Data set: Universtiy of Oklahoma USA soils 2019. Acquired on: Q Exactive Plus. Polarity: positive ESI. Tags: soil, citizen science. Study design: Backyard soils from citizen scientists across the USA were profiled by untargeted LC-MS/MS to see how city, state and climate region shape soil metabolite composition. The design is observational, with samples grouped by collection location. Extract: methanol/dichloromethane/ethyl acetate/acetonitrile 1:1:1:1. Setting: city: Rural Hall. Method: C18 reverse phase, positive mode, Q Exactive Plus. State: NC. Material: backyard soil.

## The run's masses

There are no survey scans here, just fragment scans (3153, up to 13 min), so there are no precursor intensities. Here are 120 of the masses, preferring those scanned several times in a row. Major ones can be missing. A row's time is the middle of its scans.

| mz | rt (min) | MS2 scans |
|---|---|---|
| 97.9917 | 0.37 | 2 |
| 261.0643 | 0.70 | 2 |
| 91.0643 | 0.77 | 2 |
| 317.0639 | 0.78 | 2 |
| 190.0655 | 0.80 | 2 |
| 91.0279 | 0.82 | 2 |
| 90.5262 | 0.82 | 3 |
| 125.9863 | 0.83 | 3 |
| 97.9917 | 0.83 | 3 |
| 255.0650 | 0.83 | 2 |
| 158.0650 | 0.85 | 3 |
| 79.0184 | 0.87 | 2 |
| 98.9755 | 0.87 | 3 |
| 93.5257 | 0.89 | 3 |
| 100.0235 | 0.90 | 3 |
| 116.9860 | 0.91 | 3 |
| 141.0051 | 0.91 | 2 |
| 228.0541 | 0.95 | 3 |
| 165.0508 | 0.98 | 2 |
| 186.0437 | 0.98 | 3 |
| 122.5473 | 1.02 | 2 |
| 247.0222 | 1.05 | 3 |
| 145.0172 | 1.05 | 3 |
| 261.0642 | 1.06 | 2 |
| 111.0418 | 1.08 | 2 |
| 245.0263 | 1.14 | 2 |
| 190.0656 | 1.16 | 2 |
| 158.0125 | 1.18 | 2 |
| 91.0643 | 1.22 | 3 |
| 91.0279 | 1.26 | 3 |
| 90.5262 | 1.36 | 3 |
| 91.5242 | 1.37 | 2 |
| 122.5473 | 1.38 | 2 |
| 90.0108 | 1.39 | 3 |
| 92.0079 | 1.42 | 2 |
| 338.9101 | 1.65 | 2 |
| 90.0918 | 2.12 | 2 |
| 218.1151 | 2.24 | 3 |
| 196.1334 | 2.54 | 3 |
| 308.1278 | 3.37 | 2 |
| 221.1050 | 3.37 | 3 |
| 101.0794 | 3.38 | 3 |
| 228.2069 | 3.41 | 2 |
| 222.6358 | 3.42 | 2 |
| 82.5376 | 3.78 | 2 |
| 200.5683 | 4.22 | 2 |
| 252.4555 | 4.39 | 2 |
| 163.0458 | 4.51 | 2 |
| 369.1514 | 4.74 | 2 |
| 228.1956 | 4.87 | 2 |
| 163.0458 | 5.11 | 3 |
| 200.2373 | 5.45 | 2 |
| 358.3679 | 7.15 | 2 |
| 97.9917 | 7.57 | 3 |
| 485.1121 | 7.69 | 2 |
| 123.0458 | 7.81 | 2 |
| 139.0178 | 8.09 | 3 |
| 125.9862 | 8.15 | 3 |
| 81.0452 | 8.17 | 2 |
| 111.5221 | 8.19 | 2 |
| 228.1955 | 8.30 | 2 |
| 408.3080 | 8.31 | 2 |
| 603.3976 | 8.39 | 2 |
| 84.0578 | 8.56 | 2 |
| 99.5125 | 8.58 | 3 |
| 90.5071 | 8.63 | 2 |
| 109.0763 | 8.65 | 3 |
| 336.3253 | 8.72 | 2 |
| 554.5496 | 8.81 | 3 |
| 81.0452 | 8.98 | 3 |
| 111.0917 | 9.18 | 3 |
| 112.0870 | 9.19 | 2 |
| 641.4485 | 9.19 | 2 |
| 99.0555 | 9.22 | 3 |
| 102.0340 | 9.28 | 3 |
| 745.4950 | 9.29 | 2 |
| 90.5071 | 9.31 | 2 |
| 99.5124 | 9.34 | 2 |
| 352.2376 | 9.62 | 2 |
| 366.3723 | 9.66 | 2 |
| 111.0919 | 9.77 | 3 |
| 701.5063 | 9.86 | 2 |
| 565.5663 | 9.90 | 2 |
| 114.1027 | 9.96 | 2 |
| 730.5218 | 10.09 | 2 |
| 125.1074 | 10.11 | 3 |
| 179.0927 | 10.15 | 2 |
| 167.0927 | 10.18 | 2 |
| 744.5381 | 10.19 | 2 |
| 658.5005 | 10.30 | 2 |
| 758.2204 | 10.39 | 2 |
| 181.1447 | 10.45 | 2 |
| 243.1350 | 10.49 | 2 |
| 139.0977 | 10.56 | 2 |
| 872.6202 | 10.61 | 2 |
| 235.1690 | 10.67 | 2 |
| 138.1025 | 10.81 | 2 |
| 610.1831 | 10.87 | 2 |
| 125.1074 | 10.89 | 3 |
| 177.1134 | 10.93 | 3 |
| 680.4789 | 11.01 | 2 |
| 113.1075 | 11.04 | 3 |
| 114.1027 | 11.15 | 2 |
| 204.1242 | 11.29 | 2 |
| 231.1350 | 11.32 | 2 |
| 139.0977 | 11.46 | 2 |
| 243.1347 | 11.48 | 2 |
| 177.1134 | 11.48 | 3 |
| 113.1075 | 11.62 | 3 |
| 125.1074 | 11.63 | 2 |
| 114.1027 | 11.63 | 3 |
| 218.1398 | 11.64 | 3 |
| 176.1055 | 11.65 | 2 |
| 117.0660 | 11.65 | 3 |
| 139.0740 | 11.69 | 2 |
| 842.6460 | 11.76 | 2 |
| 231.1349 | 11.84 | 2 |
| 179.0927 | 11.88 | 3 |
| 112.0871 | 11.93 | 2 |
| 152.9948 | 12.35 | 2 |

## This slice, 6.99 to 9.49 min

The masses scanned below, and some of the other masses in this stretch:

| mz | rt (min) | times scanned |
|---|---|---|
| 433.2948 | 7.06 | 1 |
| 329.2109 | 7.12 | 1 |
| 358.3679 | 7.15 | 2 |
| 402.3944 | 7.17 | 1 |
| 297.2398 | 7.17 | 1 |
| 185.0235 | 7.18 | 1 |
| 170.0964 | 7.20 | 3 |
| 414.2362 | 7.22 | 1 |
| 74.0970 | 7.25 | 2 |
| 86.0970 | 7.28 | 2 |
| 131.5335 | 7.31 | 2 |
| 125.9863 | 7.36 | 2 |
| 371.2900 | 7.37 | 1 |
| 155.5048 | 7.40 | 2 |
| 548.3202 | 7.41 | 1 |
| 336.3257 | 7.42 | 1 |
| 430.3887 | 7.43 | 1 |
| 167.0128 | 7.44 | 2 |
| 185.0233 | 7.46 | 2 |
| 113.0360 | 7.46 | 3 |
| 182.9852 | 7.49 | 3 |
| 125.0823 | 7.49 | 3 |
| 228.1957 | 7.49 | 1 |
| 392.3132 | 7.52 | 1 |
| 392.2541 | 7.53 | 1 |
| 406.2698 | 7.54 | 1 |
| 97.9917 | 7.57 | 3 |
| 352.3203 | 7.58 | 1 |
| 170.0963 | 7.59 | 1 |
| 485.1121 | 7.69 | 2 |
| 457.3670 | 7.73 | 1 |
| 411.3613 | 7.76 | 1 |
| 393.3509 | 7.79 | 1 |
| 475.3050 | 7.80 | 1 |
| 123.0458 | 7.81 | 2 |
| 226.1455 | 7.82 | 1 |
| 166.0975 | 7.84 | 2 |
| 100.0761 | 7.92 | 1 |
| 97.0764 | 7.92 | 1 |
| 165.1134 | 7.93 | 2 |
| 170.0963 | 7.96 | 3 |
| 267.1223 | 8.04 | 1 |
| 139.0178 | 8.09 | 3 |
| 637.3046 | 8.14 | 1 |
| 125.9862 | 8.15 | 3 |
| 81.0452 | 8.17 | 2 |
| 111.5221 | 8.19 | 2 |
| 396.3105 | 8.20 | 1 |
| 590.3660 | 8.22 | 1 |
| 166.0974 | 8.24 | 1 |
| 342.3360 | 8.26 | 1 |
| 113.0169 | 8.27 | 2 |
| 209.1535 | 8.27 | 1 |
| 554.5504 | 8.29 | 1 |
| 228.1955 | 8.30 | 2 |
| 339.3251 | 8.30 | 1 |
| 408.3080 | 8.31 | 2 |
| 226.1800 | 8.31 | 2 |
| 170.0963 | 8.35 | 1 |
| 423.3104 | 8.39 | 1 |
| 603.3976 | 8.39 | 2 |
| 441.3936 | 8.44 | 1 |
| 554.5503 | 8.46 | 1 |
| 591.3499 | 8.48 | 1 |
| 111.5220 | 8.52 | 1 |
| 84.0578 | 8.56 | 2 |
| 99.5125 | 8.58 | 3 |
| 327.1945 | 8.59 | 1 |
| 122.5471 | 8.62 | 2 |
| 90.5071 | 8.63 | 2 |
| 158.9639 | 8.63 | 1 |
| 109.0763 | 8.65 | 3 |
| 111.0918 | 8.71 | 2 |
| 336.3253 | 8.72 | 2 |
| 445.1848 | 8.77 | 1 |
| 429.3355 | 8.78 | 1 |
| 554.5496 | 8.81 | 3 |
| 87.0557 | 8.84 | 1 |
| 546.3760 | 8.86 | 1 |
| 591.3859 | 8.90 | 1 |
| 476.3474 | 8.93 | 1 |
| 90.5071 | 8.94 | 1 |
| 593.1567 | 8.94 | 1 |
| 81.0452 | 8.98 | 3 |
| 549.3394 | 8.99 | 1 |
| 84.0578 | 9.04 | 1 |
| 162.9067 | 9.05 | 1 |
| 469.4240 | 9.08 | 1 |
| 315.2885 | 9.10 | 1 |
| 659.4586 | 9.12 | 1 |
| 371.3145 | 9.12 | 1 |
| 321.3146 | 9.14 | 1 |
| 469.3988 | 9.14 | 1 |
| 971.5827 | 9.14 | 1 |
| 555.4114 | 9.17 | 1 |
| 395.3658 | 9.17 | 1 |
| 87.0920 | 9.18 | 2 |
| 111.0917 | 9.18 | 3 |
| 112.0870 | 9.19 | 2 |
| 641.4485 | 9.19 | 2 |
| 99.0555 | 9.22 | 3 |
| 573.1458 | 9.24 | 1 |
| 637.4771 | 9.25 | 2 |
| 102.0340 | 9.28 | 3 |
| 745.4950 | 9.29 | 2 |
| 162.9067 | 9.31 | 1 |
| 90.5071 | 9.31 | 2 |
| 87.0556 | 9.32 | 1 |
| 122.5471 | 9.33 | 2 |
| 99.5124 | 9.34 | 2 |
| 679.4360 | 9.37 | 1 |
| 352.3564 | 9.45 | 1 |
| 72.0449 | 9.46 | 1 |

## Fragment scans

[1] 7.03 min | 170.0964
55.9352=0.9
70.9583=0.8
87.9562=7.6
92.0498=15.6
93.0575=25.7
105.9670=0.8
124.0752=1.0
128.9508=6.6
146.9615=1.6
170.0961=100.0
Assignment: Composition C12H12N+; not identified further. (p = 1.00). Likely class: Benzene and substituted derivatives.
Peaks:
- 92.0498 C6H6N+ loss of C6H6
- 170.0961 precursor

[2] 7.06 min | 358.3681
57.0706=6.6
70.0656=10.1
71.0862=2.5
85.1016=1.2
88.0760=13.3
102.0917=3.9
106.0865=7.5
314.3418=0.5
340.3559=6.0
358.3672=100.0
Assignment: Composition C22H48NO2+; not identified further. (p = 1.00).
Peaks:
- 57.0706 C4H9+
- 71.0862 C5H11+
- 85.1016 C6H13+
- 340.3559 C22H46NO+ loss of H2O
- 358.3672 precursor

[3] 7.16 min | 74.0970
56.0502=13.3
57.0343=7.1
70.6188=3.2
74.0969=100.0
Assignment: Composition C4H12N+; not identified further. A better scan would help confirm this.

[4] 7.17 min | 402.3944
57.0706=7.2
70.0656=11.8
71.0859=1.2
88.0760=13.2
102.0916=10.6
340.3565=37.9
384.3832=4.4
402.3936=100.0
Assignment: [M+H]+ of C24H51NO3; a weak lead is 2-[2-(2-hydroxyethoxy)ethyl-octadecylamino]ethanol, CCCCCCCCCCCCCCCCCCN(CCO)CCOCCO or something close to it. (p = 0.64). Likely class: Organonitrogen compounds.
Peaks:
- 57.0706 C4H9+
- 70.0656 C4H8N+
- 88.0760 C4H10NO+
- 102.0916 C5H12NO+
- 340.3565 C22H46NO+ loss of C2H6O2
- 384.3832 C24H50NO2+ loss of H2O
- 402.3936 precursor

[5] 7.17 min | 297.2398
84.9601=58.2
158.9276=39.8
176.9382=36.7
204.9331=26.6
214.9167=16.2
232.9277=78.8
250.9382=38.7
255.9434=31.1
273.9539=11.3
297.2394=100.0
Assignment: Likely inorganic or metal-containing ion. (p = 0.80)

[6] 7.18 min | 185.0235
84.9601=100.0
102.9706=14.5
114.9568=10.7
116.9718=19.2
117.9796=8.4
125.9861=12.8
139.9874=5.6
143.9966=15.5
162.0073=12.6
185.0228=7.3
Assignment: Likely inorganic or metal-containing ion. (p = 0.80)

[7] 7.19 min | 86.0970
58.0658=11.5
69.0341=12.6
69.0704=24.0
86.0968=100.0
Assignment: C5H12N+; most likely C5H11N as [M+H]+. No structure assigned. (p = 0.90).
Candidates for C5H11N [M+H]+, with the chance of each:
- Piperidine, C1CCNCC1: 0.41
- 3-methylbutan-1-imine, CC(C)CC=N: 0.10
- 2-methylbutan-1-imine, CCC(C)C=N: 0.04
- none of these: 0.45
Peaks:
- 58.0658 C3H8N+ loss of C2H4
- 69.0704 C5H9+ loss of NH3
- 86.0968 precursor

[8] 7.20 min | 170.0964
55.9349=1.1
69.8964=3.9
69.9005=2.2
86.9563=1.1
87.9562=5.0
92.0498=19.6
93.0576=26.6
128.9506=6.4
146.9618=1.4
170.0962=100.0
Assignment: Composition C12H12N+; not identified further. (p = 1.00). Likely class: Benzene and substituted derivatives.
Peaks:
- 92.0498 C6H6N+ loss of C6H6
- 170.0962 precursor

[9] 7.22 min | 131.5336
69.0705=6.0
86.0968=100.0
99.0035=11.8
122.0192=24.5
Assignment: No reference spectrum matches. No confident formula.

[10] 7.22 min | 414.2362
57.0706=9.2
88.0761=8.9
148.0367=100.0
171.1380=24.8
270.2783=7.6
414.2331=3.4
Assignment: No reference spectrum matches. No confident formula. By mass alone: 88.0761 C4H10NO+, 57.0706 C4H9+.

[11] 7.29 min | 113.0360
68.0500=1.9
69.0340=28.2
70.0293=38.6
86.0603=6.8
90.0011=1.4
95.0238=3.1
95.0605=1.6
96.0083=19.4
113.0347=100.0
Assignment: [M+H]+ of C4H4N2O2; best candidate, uncertain: Uracil, O=c1cc[nH]c(=O)[nH]1. (p = 0.52).
Candidates for C4H4N2O2 [M+H]+, with the chance of each:
- Uracil, O=c1cc[nH]c(=O)[nH]1: 0.52
- none of these: 0.48
Peaks:
- 70.0293 C3H4NO+ loss of HNCO
- 95.0238 C4H3N2O+ loss of H2O
- 96.0083 C4H2NO2+ loss of NH3
- 113.0347 precursor

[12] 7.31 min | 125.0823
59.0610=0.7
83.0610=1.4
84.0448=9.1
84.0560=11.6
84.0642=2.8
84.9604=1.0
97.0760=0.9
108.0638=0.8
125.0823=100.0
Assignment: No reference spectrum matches. No confident formula. By mass alone: 97.0760 C5H9N2+, 84.0448 C4H6NO+, 83.0610 C4H7N2+, 59.0610 C2H7N2+.

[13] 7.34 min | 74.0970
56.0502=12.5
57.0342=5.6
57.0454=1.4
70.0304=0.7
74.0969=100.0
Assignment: Composition C4H12N+; not identified further. A better scan would help confirm this.

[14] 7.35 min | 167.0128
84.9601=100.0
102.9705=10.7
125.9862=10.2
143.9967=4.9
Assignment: Probably not a sample metabolite as such: calcium adduct ion, CaC5H7N2O2+. (p = 0.89)

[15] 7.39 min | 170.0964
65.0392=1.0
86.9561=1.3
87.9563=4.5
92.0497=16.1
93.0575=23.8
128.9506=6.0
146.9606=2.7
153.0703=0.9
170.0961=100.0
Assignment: Composition C12H12N+; not identified further. (p = 1.00). Likely class: Benzene and substituted derivatives.
Peaks:
- 65.0392 C5H5+ loss of C7H7N
- 92.0497 C6H6N+ loss of C6H6
- 170.0961 precursor

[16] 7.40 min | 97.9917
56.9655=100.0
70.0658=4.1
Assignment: Likely inorganic or metal-containing ion. A better scan would help confirm this. (p = 0.63)

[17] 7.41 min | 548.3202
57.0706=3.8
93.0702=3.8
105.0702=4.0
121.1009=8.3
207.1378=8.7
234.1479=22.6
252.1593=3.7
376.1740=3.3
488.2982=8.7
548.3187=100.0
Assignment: C28H47NNaO8+; most likely C28H47NO8 as [M+Na]+. No structure assigned. (p = 0.90). Likely class: Carboxylic acids and derivatives. A better scan would help confirm this.
Peaks:
- 57.0706 C4H9+
- 93.0702 C7H9+
- 105.0702 C8H9+
- 121.1009 C9H13+
- 207.1378 C13H19O2+
- 376.1740 C18H27NNaO6+ loss of C10H20O2
- 488.2982 C26H43NNaO6+ loss of C2H4O2
- 548.3187 precursor

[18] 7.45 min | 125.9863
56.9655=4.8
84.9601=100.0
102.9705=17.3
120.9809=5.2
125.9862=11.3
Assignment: Probably not a sample metabolite as such: calcium adduct ion, CaC3H4NO2+. (p = 0.65)

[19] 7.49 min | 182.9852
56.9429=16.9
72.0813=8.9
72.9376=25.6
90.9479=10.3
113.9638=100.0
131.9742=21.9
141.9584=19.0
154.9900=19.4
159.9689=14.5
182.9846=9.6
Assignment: Likely inorganic or metal-containing ion. (p = 0.80)

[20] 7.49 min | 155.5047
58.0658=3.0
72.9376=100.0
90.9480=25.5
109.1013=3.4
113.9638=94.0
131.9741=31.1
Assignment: Likely inorganic or metal-containing ion. (p = 0.80)

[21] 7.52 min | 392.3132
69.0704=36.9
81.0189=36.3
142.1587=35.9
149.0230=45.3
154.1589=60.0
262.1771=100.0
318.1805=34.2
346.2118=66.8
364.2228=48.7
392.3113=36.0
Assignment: Ion formula probably C22H43NNaO3+. This ion alone may not settle the call. (p = 0.82).
Peaks:
- 69.0704 C5H9+
- 142.1587 C9H20N+
- 154.1589 C10H20N+
- 262.1771 C14H25NNaO2+ loss of C8H18O
- 392.3113 precursor

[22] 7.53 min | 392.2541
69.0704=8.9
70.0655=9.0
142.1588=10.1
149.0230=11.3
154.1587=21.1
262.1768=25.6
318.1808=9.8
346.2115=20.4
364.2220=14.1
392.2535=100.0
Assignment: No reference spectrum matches. Candidate ion formulas, none certain: C21H34N3O4+ 0.45. Losses from the precursor: C2H4 to 364.2220, C2H6O to 346.2115. By mass alone: 154.1587 C10H20N+, 142.1588 C9H20N+, 70.0655 C4H8N+, 69.0704 C5H9+.

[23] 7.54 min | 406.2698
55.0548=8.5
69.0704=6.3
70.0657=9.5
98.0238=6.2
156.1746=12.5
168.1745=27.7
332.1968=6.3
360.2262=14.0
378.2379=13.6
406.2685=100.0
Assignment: C22H36N3O4+; most likely C22H35N3O4 as [M+H]+. No structure assigned. (p = 0.75).
Peaks:
- 55.0548 C4H7+
- 69.0704 C5H9+
- 70.0657 C4H8N+
- 98.0238 C4H4NO2+
- 156.1746 C10H22N+
- 168.1745 C11H22N+
- 332.1968 C18H26N3O3+ loss of C4H10O
- 360.2262 C20H30N3O3+ loss of C2H6O
- 378.2379 C20H32N3O4+ loss of C2H4
- 406.2685 precursor

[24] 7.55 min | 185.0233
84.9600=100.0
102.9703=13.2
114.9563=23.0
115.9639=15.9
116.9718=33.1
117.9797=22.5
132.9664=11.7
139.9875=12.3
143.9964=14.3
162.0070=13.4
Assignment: Likely inorganic or metal-containing ion. (p = 0.80)

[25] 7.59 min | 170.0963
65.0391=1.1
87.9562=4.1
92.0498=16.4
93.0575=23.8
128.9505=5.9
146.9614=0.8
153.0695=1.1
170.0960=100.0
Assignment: Composition C12H12N+; not identified further. (p = 1.00). Likely class: Benzene and substituted derivatives.
Peaks:
- 65.0391 C5H5+ loss of C7H7N
- 92.0498 C6H6N+ loss of C6H6
- 153.0695 C12H9+ loss of NH3
- 170.0960 precursor

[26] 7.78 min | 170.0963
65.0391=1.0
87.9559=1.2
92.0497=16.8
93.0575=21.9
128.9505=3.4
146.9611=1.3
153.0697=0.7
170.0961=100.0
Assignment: Composition C12H12N+; not identified further. (p = 1.00). Likely class: Benzene and substituted derivatives.
Peaks:
- 65.0391 C5H5+ loss of C7H7N
- 92.0497 C6H6N+ loss of C6H6
- 170.0961 precursor

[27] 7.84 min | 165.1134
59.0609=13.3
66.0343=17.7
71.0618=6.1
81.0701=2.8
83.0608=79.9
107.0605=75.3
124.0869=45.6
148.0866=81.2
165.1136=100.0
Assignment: Composition C8H13N4+; not identified further. (p = 1.00).
Peaks:
- 59.0609 C2H7N2+ loss of C6H6N2
- 66.0343 C4H4N+ loss of C4H9N3
- 83.0608 C4H7N2+ loss of C4H6N2
- 107.0605 C6H7N2+ loss of C2H6N2
- 124.0869 C6H10N3+ loss of C2H3N
- 148.0866 C8H10N3+ loss of NH3
- 165.1136 precursor

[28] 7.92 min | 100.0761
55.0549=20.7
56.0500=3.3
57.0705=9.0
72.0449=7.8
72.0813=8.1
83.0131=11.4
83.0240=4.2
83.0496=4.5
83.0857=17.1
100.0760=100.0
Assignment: Composition C5H10NO+; not identified further. (p = 1.00).
Peaks:
- 55.0549 C4H7+ loss of CH3NO
- 56.0500 C3H6N+ loss of C2H4O
- 57.0705 C4H9+ loss of HNCO
- 72.0449 C3H6NO+ loss of C2H4
- 72.0813 C4H10N+ loss of CO
- 83.0496 C5H7O+ loss of NH3
- 100.0760 precursor

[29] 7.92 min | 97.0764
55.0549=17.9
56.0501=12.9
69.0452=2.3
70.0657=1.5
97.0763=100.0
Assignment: Composition C5H9N2+; not identified further. (p = 0.93).
Peaks:
- 55.0549 C4H7+ loss of CH2N2
- 56.0501 C3H6N+ loss of C2H3N
- 69.0452 C3H5N2+ loss of C2H4
- 70.0657 C4H8N+ loss of HCN
- 97.0763 precursor

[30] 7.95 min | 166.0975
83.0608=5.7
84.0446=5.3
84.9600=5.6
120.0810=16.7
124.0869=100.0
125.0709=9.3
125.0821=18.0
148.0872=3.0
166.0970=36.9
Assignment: C8H12N3O+; most likely C8H11N3O as [M+H]+. No structure assigned. (p = 0.86).
Candidates for C8H11N3O [M+H]+, with the chance of each:
- N-(2,5-dimethylpyrimidin-4-yl)acetamide, CC(=O)Nc1nc(C)ncc1C (in silico): 0.09
- CC(=O)Nc1cnc(C)nc1C (in silico): 0.04
- CC(=O)Nc1nc(C)cnc1C (in silico): 0.04
- none of these: 0.83
Peaks:
- 83.0608 C4H7N2+ loss of C4H5NO
- 84.0446 C4H6NO+ loss of C4H6N2
- 124.0869 C6H10N3+ loss of C2H2O
- 125.0709 C6H9N2O+ loss of C2H3N
- 166.0970 precursor

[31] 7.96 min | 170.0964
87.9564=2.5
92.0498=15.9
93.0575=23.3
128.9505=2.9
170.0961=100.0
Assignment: Composition C12H12N+; not identified further. (p = 1.00). Likely class: Benzene and substituted derivatives.
Peaks:
- 92.0498 C6H6N+ loss of C6H6
- 170.0961 precursor

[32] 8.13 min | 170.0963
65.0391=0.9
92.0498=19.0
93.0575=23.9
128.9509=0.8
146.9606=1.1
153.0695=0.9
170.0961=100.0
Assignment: Composition C12H12N+; not identified further. (p = 1.00). Likely class: Benzene and substituted derivatives.
Peaks:
- 92.0498 C6H6N+ loss of C6H6
- 170.0961 precursor

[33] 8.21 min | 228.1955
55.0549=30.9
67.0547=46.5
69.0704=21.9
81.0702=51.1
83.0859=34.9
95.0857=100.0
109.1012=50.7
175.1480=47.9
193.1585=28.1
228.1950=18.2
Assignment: Composition C13H26NO2+; not identified further. (p = 1.00). Likely class: Fatty Acyls.
Peaks:
- 55.0549 C4H7+ loss of C9H19NO2
- 67.0547 C5H7+ loss of C8H19NO2
- 69.0704 C5H9+ loss of C8H17NO2
- 81.0702 C6H9+ loss of C7H17NO2
- 83.0859 C6H11+ loss of C7H15NO2
- 95.0857 C7H11+ loss of C6H15NO2
- 109.1012 C8H13+ loss of C5H13NO2
- 175.1480 C13H19+ loss of 2 H2O + NH3
- 193.1585 C13H21O+ loss of H2O + NH3
- 228.1950 precursor

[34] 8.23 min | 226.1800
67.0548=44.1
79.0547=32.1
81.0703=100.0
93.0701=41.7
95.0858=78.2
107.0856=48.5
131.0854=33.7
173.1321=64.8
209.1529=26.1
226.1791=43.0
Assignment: Composition C13H24NO2+; not identified further. (p = 1.00).
Peaks:
- 67.0548 C5H7+ loss of C8H17NO2
- 79.0547 C6H7+ loss of C7H17NO2
- 81.0703 C6H9+ loss of C7H15NO2
- 93.0701 C7H9+ loss of C6H15NO2
- 95.0858 C7H11+ loss of C6H13NO2
- 107.0856 C8H11+ loss of C5H13NO2
- 131.0854 C10H11+
- 173.1321 C13H17+ loss of 2 H2O + NH3
- 209.1529 C13H21O2+ loss of NH3
- 226.1791 precursor

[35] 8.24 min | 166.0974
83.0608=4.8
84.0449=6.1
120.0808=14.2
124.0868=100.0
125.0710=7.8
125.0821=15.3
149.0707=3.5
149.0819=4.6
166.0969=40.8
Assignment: C8H12N3O+; most likely C8H11N3O as [M+H]+. No structure assigned. (p = 0.87).
Candidates for C8H11N3O [M+H]+, with the chance of each:
- N-(2,5-dimethylpyrimidin-4-yl)acetamide, CC(=O)Nc1nc(C)ncc1C (in silico): 0.09
- CC(=O)Nc1cnc(C)nc1C (in silico): 0.04
- CC(=O)Nc1nc(C)cnc1C (in silico): 0.04
- none of these: 0.83
Peaks:
- 83.0608 C4H7N2+ loss of C4H5NO
- 84.0449 C4H6NO+ loss of C4H6N2
- 124.0868 C6H10N3+ loss of C2H2O
- 125.0710 C6H9N2O+ loss of C2H3N
- 166.0969 precursor

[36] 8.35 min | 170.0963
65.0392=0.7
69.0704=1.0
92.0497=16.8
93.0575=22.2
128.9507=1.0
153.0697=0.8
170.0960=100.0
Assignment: [M+H]+ of Diphenylamine (C12H11N); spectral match. c1ccc(Nc2ccccc2)cc1. Compound class: Benzenoids > Benzene and substituted derivatives.
Peaks:
- 65.0392 C5H5+ loss of C7H7N
- 92.0497 C6H6N+ (piece *Nc1ccccc1)
- 153.0697 C12H9+ loss of NH3
- 170.0960 precursor

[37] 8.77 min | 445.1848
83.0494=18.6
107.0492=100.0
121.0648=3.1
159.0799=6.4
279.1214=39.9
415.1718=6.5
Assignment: Ion formula probably C24H29O8+. (p = 0.84).
Peaks:
- 83.0494 C5H7O+
- 107.0492 C7H7O+
- 159.0799 C11H11O+
- 279.1214 C15H19O5+ loss of C9H10O3

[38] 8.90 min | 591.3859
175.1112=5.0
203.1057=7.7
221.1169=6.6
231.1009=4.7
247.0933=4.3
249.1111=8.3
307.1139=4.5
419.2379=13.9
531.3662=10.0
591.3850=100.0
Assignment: C32H56NaO8+; most likely C32H56O8 as [M+Na]+. No structure assigned. (p = 0.82).
Peaks:
- 175.1112 C12H15O+
- 247.0933 C12H16NaO4+
- 419.2379 C22H36NaO6+ loss of C10H20O2
- 531.3662 C30H52NaO6+ loss of C2H4O2
- 591.3850 precursor

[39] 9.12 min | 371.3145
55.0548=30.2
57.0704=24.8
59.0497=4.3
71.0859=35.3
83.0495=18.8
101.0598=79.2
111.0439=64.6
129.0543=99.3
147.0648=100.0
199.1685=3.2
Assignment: [M+H]+, C22H42O4, C(CC)(CCCC)COC(=O)CCCCC(=O)OCC(CC)CCCC, Di(2-ethylhexyl) adipate [level 2]. (Fatty Acyls).
Peaks:
- 55.0548 C4H7+
- 57.0704 C4H9+ (piece *CCCC)
- 71.0859 C5H11+
- 83.0495 C5H7O+
- 101.0598 C5H9O2+
- 111.0439 C6H7O2+
- 129.0543 C6H9O3+
- 147.0648 C6H11O4+

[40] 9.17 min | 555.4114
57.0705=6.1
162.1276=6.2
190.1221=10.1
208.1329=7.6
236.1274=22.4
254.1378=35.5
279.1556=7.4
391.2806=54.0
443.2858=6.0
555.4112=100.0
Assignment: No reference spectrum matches. Candidate ion formulas, none certain: C29H55N4O6+ 0.08. By mass alone: 162.1276 C11H16N+, 57.0705 C4H9+.

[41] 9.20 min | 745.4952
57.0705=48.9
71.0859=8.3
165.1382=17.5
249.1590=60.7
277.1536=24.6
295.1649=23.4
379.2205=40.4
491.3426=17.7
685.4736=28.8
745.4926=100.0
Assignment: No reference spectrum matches. No confident formula. Losses from the precursor: C2H4O2 to 685.4736. By mass alone: 71.0859 C5H11+, 57.0705 C4H9+.

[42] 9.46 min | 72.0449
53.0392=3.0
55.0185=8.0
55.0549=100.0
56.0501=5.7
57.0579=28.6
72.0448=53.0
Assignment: Composition C3H6NO+; not identified further. This ion alone may not settle the call.

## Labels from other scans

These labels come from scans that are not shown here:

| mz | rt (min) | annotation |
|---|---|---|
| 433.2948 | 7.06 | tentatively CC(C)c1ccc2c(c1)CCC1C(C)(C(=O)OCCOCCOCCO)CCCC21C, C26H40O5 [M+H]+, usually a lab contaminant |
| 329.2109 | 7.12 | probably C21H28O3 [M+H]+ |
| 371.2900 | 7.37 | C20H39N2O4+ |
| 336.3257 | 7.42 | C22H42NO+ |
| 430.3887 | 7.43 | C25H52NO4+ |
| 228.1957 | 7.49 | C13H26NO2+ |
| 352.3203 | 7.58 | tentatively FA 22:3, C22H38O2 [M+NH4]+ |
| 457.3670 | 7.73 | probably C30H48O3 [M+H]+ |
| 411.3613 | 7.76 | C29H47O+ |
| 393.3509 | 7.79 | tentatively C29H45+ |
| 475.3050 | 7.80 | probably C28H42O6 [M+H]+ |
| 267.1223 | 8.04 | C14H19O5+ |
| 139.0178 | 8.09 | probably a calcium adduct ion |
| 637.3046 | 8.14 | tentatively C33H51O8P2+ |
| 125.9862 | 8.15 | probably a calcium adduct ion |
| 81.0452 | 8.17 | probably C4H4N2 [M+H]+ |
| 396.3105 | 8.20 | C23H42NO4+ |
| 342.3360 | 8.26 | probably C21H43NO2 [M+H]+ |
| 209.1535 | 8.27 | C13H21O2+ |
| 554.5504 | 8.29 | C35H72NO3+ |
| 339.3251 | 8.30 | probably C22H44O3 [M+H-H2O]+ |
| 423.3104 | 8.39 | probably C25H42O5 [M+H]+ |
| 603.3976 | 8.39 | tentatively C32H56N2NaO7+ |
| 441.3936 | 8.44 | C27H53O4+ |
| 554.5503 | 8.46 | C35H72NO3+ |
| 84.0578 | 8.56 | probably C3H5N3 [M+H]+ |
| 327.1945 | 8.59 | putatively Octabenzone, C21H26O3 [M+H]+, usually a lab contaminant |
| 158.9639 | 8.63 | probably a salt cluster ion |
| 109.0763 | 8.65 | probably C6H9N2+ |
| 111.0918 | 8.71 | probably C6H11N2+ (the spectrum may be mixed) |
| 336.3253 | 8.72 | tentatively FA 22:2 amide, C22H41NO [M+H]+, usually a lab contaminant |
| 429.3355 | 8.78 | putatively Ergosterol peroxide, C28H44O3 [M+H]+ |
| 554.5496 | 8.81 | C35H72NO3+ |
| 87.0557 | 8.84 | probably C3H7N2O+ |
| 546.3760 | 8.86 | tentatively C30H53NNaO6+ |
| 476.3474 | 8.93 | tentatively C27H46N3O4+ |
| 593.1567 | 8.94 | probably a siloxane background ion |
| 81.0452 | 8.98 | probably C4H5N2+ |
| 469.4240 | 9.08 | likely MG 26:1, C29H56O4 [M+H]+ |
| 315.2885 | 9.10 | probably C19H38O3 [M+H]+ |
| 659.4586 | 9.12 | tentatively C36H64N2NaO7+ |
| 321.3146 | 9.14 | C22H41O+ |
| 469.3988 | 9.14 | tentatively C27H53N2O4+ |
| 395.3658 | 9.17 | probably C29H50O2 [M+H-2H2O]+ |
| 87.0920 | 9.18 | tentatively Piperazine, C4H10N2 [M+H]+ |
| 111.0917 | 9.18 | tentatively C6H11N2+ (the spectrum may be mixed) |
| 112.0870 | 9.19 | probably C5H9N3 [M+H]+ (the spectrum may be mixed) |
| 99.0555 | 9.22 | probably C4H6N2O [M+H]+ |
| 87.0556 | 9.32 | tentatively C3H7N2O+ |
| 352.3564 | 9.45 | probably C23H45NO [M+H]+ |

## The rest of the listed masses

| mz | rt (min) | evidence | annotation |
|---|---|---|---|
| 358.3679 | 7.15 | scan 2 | C22H48NO2+ |
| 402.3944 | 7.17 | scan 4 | tentatively 2-[2-(2-hydroxyethoxy)ethyl-octadecylamino]ethanol or an isomer, C24H51NO3 [M+H]+, usually a lab contaminant |
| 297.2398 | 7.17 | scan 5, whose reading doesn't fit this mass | unassigned |
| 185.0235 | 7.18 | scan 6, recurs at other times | probably an inorganic or metal-containing ion (perhaps background, or a peak's tail) |
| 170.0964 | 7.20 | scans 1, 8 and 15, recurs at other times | C12H12N+ (perhaps background, or a peak's tail) |
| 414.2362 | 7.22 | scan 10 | unassigned |
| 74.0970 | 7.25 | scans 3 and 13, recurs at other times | probably C4H12N+ (perhaps background, or a peak's tail) |
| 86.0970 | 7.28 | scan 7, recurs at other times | probably C5H11N [M+H]+ (perhaps background, or a peak's tail) |
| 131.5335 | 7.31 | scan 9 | unassigned |
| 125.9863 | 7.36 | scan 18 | probably a calcium adduct ion |
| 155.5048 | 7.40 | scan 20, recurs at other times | probably an inorganic or metal-containing ion (perhaps background, or a peak's tail) |
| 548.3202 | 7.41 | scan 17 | probably C28H47NO8 [M+Na]+ |
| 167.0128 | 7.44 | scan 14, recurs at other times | probably a calcium adduct ion (perhaps background, or a peak's tail) |
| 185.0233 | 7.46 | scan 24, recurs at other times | probably an inorganic or metal-containing ion (perhaps background, or a peak's tail) |
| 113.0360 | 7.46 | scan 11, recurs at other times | tentatively Uracil, C4H4N2O2 [M+H]+ (perhaps background, or a peak's tail) |
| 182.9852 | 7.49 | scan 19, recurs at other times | probably an inorganic or metal-containing ion (perhaps background, or a peak's tail) |
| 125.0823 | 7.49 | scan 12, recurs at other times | unassigned (perhaps background, or a peak's tail) |
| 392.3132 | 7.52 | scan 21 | tentatively C22H43NNaO3+ |
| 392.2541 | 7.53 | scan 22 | unassigned |
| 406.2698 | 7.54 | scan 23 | probably C22H35N3O4 [M+H]+ |
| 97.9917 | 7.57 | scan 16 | probably an inorganic or metal-containing ion |
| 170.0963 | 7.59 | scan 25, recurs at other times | C12H12N+ (perhaps background, or a peak's tail) |
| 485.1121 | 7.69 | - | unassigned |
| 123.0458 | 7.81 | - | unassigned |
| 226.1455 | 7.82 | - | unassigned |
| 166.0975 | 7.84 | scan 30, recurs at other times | probably C8H11N3O [M+H]+ (perhaps background, or a peak's tail) |
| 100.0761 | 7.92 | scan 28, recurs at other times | C5H10NO+ (perhaps background, or a peak's tail) |
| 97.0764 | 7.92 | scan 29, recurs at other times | C5H9N2+ (perhaps background, or a peak's tail) |
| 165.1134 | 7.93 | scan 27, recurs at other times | C8H13N4+ (perhaps background, or a peak's tail) |
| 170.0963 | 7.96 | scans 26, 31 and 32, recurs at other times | C12H12N+ (perhaps background, or a peak's tail) |
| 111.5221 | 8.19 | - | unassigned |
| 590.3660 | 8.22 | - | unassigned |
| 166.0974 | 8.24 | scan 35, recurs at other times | probably C8H11N3O [M+H]+ (perhaps background, or a peak's tail) |
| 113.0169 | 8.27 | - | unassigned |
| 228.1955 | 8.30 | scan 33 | C13H26NO2+ |
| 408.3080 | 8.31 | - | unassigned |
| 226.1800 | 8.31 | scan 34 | C13H24NO2+ |
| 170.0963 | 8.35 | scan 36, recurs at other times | putatively Diphenylamine, C12H11N [M+H]+ (perhaps background, or a peak's tail) |
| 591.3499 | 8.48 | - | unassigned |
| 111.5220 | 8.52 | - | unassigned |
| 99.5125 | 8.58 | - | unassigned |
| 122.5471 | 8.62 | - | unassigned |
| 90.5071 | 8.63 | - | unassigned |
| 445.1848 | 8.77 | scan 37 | tentatively C24H29O8+ |
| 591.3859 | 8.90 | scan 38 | probably C32H56O8 [M+Na]+ |
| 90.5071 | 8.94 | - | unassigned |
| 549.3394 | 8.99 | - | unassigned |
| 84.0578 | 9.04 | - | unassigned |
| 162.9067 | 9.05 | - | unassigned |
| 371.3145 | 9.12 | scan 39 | putatively Di(2-ethylhexyl) adipate, C22H42O4 [M+H]+, usually a lab contaminant |
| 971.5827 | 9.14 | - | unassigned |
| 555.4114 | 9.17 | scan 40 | unassigned |
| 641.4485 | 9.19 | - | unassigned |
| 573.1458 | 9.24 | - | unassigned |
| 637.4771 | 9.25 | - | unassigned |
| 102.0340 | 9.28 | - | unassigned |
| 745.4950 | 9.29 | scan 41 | unassigned |
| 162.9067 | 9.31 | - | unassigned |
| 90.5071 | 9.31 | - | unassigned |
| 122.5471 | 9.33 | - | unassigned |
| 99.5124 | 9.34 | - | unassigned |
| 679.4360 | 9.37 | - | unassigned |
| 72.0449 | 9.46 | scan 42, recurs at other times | probably C3H6NO+ (perhaps background, or a peak's tail) |